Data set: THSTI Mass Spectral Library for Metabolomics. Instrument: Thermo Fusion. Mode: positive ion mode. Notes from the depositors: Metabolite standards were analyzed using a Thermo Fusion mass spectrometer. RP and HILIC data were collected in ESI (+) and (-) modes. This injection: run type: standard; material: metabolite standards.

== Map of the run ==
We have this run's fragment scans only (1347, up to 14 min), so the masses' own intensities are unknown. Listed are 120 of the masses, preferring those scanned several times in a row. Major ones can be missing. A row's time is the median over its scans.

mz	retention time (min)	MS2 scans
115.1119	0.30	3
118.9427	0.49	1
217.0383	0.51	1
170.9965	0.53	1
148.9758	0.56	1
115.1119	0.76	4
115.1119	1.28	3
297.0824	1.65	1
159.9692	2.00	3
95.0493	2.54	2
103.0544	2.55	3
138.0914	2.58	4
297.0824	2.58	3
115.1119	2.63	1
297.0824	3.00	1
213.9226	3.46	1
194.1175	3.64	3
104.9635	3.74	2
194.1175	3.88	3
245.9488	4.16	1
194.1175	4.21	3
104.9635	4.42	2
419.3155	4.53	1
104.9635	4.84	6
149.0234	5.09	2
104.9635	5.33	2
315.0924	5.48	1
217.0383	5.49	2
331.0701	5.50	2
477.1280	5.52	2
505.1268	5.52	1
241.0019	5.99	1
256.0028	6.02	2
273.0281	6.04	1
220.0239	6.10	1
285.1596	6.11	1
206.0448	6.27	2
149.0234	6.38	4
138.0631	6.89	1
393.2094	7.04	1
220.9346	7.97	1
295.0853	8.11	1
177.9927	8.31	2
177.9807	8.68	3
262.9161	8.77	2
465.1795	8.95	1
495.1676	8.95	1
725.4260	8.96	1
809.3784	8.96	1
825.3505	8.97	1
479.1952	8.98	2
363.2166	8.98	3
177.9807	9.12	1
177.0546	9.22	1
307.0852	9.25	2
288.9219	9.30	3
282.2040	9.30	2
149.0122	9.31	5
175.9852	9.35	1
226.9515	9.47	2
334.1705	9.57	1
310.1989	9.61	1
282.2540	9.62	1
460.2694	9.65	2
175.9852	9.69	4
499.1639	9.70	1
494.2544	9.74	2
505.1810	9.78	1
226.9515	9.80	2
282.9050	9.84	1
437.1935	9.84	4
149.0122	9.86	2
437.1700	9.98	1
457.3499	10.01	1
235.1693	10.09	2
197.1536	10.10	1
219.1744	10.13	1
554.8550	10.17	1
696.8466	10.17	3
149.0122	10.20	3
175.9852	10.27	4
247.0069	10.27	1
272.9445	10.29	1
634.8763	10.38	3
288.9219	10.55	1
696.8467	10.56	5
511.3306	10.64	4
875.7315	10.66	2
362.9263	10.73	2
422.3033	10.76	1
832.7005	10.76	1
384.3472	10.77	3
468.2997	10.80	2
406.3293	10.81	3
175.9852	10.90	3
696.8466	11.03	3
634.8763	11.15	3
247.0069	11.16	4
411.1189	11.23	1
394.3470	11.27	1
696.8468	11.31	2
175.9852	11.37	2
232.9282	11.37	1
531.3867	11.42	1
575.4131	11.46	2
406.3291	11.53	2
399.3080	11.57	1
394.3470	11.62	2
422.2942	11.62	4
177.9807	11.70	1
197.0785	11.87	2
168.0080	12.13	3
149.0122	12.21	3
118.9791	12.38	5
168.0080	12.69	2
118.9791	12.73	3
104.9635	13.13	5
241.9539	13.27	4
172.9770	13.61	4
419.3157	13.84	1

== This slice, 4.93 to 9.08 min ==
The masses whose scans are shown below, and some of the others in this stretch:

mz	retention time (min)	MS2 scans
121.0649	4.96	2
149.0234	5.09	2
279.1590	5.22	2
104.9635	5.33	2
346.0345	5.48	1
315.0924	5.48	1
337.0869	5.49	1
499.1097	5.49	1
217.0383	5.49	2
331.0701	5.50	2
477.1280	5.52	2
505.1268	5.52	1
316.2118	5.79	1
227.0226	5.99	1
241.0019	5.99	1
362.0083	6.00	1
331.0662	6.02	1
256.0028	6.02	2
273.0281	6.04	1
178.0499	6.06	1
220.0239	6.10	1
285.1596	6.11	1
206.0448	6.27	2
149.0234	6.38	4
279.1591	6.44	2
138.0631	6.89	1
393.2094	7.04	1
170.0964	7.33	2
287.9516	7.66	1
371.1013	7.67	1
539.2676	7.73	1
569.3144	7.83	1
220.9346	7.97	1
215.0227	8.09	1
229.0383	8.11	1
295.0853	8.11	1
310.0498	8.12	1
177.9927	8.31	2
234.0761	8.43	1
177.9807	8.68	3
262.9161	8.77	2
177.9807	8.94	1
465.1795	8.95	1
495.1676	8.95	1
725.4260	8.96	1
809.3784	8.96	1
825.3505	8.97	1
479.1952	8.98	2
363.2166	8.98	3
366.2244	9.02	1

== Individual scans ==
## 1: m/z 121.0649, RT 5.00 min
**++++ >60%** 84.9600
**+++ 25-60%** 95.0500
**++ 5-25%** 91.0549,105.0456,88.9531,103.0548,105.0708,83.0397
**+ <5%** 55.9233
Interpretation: Composition C8H9O+; not identified further. Much of the strong signal is not assigned to this ion.

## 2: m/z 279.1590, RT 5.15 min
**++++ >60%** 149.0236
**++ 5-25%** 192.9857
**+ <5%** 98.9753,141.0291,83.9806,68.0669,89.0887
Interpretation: Ion C16H23O4+, likely [M+H]+ of C16H22O4; structure open. (p = 0.95). Class: Benzene and substituted derivatives.
Peak formulas, by exact mass: 149.0236 C8H5O3+
Candidates for C16H22O4 [M+H]+, with the chance of each: Dibutyl phthalate, CCCCOC(=O)c1ccccc1C(=O)OCCCC (0.30); Diisobutyl phthalate, CC(C)COC(=O)c1ccccc1C(=O)OCC(C)C (0.08); Octyl hydrogen phthalate, CCCCCCCCOC(=O)c1ccccc1C(=O)O (0.06); 2-Methyl butyl propyl phthalate, CCCOC(=O)c1ccccc1C(=O)OCC(C)CC (0.03); not listed (0.53)

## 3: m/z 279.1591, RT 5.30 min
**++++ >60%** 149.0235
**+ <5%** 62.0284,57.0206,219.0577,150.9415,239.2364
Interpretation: Ion C16H23O4+, likely [M+H]+ of C16H22O4; structure open. (p = 0.95). Class: Benzene and substituted derivatives.
Peak formulas, by exact mass: 149.0235 C8H5O3+
Candidates for C16H22O4 [M+H]+, with the chance of each: Dibutyl phthalate, CCCCOC(=O)c1ccccc1C(=O)OCCCC (0.30); Diisobutyl phthalate, CC(C)COC(=O)c1ccccc1C(=O)OCC(C)C (0.08); Octyl hydrogen phthalate, CCCCCCCCOC(=O)c1ccccc1C(=O)O (0.07); MEHP, CCCCC(CC)COC(=O)c1ccccc1C(=O)O (0.05); not listed (0.50)

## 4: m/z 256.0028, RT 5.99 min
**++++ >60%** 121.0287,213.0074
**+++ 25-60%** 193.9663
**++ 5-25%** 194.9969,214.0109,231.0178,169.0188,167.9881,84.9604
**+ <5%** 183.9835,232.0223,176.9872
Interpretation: Likely calcium adduct ion: CaC6H13O6Cl+. (p = 0.61)

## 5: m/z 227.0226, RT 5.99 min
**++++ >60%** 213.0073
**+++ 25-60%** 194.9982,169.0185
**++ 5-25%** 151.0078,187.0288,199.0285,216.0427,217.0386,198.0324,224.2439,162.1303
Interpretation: Formula candidates: C7H7N4O3S+ 0.19.

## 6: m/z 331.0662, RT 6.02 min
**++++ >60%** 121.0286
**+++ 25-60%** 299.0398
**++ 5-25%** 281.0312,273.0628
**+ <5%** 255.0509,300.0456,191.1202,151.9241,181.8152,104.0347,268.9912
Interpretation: Neutral losses: CH4O to 299.0398. Formula candidates: C13H15O10+ 0.89. If C13H15O10+: assigned product ions: 299.0398 C12H11O9+, 255.0509 C11H11O7+, 121.0286 C7H5O2+.

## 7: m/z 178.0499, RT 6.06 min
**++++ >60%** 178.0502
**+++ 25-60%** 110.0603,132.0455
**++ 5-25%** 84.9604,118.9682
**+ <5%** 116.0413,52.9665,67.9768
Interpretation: Ion C9H8NO3+, likely [M+H]+ of C9H7NO3; structure open.

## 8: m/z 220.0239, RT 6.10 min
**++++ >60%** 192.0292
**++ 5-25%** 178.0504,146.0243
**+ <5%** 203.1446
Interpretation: Tentative composition C10H6NO5+. (p = 0.71).
Peak formulas, by exact mass: 192.0292 C9H6NO4+ (loss of CO)
Candidates for C10H5NO5 [M+H]+, with the chance of each: 6-nitro-4-oxochromene-3-carbaldehyde, O=Cc1coc2ccc([N+](=O)[O-])cc2c1=O (0.23); not listed (0.77)

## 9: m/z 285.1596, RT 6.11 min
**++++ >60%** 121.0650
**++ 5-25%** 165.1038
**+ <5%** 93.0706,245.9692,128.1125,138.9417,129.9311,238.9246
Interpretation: Low-mass fragments fit 121.0650 C8H9O+. Formula candidates: C17H21N2O2+ 0.39.

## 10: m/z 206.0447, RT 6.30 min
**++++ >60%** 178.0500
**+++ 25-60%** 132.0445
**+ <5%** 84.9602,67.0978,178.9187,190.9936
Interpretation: Likely xanthurenic acid, O=C(O)c1cc(O)c2cccc(O)c2n1 (C10H7NO4, [M+H]+). (p = 0.71). Class: Quinolines and derivatives.
Peak formulas, by exact mass: 132.0445 C8H6NO+ (loss of C2H2O3); 178.0500 C9H8NO3+ (loss of CO)
Candidates for C10H7NO4 [M+H]+, with the chance of each: xanthurenic acid, O=C(O)c1cc(O)c2cccc(O)c2n1 (0.71); 6-hydroxykynurenic acid, O=C(O)c1cc(=O)c2cc(O)ccc2[nH]1 (0.04); not listed (0.25)

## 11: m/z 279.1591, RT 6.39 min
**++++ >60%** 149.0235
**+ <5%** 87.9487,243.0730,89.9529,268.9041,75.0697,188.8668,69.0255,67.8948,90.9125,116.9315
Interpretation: Ion C16H23O4+, likely [M+H]+ of C16H22O4; structure open. (p = 0.94). Class: Benzene and substituted derivatives.
Peak formulas, by exact mass: 149.0235 C8H5O3+

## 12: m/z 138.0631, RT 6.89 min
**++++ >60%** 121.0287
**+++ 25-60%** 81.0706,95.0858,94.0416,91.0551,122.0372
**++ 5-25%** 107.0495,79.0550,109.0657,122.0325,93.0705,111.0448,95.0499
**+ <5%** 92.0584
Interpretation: No confident match or formula.

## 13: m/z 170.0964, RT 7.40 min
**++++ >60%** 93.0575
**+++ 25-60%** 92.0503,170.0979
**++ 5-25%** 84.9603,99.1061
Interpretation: Composition C12H12N+; not identified further. (p = 1.00). Class: Benzene and substituted derivatives.
Peak formulas, by exact mass: 92.0503 C6H6N+ (loss of C6H6); 93.0575 C6H7N+•; 170.0979 precursor

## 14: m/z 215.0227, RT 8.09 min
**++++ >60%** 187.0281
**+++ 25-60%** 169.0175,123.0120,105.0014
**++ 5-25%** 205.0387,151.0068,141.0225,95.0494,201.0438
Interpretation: Neutral losses: CO to 187.0281, CH2O2 to 169.0175. Low-mass fragments fit 95.0494 C6H7O+. Formula candidates: C5H13O5P2+ 0.11.

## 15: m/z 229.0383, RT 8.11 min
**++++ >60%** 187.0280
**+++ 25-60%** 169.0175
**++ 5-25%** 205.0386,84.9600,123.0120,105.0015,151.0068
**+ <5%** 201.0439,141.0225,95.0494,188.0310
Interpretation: Neutral losses: C2H2O to 187.0280, C2H4O2 to 169.0175. Formula candidates: C6H15O5P2+ 0.10.

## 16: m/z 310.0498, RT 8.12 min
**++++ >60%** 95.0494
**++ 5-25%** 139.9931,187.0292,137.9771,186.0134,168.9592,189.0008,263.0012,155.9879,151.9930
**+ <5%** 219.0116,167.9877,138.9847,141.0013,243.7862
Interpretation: Low-mass fragments fit 95.0494 C6H7O+. Formula candidates: C12H12N3O5S+ 0.23.

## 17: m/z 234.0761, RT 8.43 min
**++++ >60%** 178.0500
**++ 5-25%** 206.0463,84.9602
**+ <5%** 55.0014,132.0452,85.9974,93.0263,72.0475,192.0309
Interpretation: Tentative composition C12H12NO4+. (p = 0.84).
Peak formulas, by exact mass: 132.0452 C8H6NO+; 178.0500 C9H8NO3+ (loss of C3H4O)
Candidates for C12H11NO4 [M+H]+, with the chance of each: ethyl 2-(2,3-dioxoindol-1-yl)acetate, CCOC(=O)CN1C(=O)C(=O)c2ccccc21 (0.22); not listed (0.78)

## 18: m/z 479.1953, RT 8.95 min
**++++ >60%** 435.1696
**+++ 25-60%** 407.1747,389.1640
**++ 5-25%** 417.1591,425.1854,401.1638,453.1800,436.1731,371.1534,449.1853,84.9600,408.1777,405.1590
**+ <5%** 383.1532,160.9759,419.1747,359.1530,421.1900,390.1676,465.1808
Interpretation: Formula candidates: C21H35O10S+ 0.19.

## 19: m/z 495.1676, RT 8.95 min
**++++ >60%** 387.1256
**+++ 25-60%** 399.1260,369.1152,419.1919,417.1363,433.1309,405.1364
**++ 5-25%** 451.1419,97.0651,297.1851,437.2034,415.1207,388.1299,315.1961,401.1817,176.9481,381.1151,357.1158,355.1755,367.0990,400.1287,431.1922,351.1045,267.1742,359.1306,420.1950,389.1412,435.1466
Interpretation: Low-mass fragments fit 97.0651 C6H9O+. Formula candidates: C24H31O9S+ 0.23.

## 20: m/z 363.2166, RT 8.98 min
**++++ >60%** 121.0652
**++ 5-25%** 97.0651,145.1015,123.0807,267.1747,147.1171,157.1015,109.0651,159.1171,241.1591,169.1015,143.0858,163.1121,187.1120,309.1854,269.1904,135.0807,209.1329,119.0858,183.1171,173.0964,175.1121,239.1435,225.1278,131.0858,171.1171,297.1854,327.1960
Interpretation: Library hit: Hydrocortisone; C21H30O5; [M+H]+; CC12CCC(=O)C=C1CCC1C2C(O)CC2(C)C1CCC2(O)C(=O)CO. Compound class: Lipids and lipid-like molecules > Steroids and steroid derivatives.
Peak formulas, by exact mass: 97.0651 C6H9O+; 109.0651 C7H9O+; 119.0858 C9H11+; 121.0652 C8H9O+; 123.0807 C8H11O+; 131.0858 C10H11+; 135.0807 C9H11O+; 143.0858 C11H11+; 145.1015 C11H13+; 147.1171 C11H15+; 157.1015 C12H13+; 159.1171 C12H15+; 163.1121 C11H15O+; 169.1015 C13H13+; 171.1171 C13H15+; 173.0964 C12H13O+; 175.1121 C12H15O+; 183.1171 C14H15+; 187.1120 C13H15O+; 241.1591 C17H21O+; 267.1747 C19H23O+; 269.1904 C19H25O+ (loss of C2H6O4); 297.1854 C20H25O2+; 309.1854 C21H25O2+ (loss of 3 H2O)

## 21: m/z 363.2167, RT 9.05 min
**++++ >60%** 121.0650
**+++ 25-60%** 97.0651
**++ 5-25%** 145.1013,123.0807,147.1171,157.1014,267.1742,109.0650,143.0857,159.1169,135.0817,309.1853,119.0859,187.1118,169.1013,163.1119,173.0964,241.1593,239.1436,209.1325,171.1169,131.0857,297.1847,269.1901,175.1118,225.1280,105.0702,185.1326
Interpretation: C21H30O5, seen as [M+H]+. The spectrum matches Hydrocortisone, CC12CCC(=O)C=C1CCC1C2C(O)CC2(C)C1CCC2(O)C(=O)CO (MSI level 2). Class: Steroids and steroid derivatives.
Peak formulas, by exact mass: 97.0651 C6H9O+; 105.0702 C8H9+; 109.0650 C7H9O+; 119.0859 C9H11+; 121.0650 C8H9O+; 123.0807 C8H11O+; 131.0857 C10H11+; 143.0857 C11H11+; 145.1013 C11H13+; 147.1171 C11H15+; 157.1014 C12H13+; 159.1169 C12H15+; 163.1119 C11H15O+; 169.1013 C13H13+; 171.1169 C13H15+; 173.0964 C12H13O+; 175.1118 C12H15O+; 185.1326 C14H17+; 187.1118 C13H15O+; 241.1593 C17H21O+; 267.1742 C19H23O+; 269.1901 C19H25O+ (loss of C2H6O4); 297.1847 C20H25O2+; 309.1853 C21H25O2+ (loss of 3 H2O)

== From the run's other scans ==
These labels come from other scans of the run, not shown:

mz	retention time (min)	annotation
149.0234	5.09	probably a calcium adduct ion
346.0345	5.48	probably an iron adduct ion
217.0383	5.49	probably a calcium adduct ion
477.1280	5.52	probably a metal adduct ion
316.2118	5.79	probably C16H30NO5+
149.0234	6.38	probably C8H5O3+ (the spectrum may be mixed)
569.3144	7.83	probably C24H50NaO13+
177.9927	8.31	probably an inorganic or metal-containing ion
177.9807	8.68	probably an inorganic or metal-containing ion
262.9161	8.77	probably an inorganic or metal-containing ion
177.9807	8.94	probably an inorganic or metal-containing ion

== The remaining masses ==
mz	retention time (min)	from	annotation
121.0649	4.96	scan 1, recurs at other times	probably C8H9O+ (the spectrum may be mixed) (perhaps background, or a peak's tail)
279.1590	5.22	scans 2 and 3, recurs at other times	probably C16H22O4 [M+H]+ (perhaps background, or a peak's tail)
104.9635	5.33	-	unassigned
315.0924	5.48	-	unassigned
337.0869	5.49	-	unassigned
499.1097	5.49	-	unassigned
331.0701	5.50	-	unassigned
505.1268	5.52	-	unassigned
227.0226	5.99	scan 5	unassigned
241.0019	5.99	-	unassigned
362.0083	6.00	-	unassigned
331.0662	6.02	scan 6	unassigned
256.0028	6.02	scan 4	probably a calcium adduct ion
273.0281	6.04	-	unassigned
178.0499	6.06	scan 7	probably C9H7NO3 [M+H]+
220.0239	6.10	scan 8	tentatively C10H6NO5+
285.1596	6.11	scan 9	unassigned
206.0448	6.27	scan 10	likely xanthurenic acid, C10H7NO4 [M+H]+
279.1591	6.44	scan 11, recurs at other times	probably C16H22O4 [M+H]+ (perhaps background, or a peak's tail)
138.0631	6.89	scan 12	unassigned
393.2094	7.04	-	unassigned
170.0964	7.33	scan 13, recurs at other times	C12H12N+ (perhaps background, or a peak's tail)
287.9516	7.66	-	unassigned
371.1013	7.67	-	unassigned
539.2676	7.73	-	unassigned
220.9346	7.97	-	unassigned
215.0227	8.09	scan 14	unassigned
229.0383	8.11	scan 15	unassigned
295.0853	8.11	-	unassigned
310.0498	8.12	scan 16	unassigned
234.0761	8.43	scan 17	tentatively C12H12NO4+
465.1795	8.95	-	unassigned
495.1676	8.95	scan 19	unassigned
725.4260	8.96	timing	probably [2M+H]+ of the molecule that gives 363.2166 (putatively Hydrocortisone)
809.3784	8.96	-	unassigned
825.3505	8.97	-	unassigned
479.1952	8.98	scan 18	unassigned
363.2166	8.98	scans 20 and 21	putatively Hydrocortisone, C21H30O5 [M+H]+
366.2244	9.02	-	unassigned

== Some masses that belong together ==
- At 8.98 min, 2 masses probably come from one molecule, putatively Hydrocortisone (C21H30O5): 363.2166 [M+H]+ and 725.4260 [2M+H]+.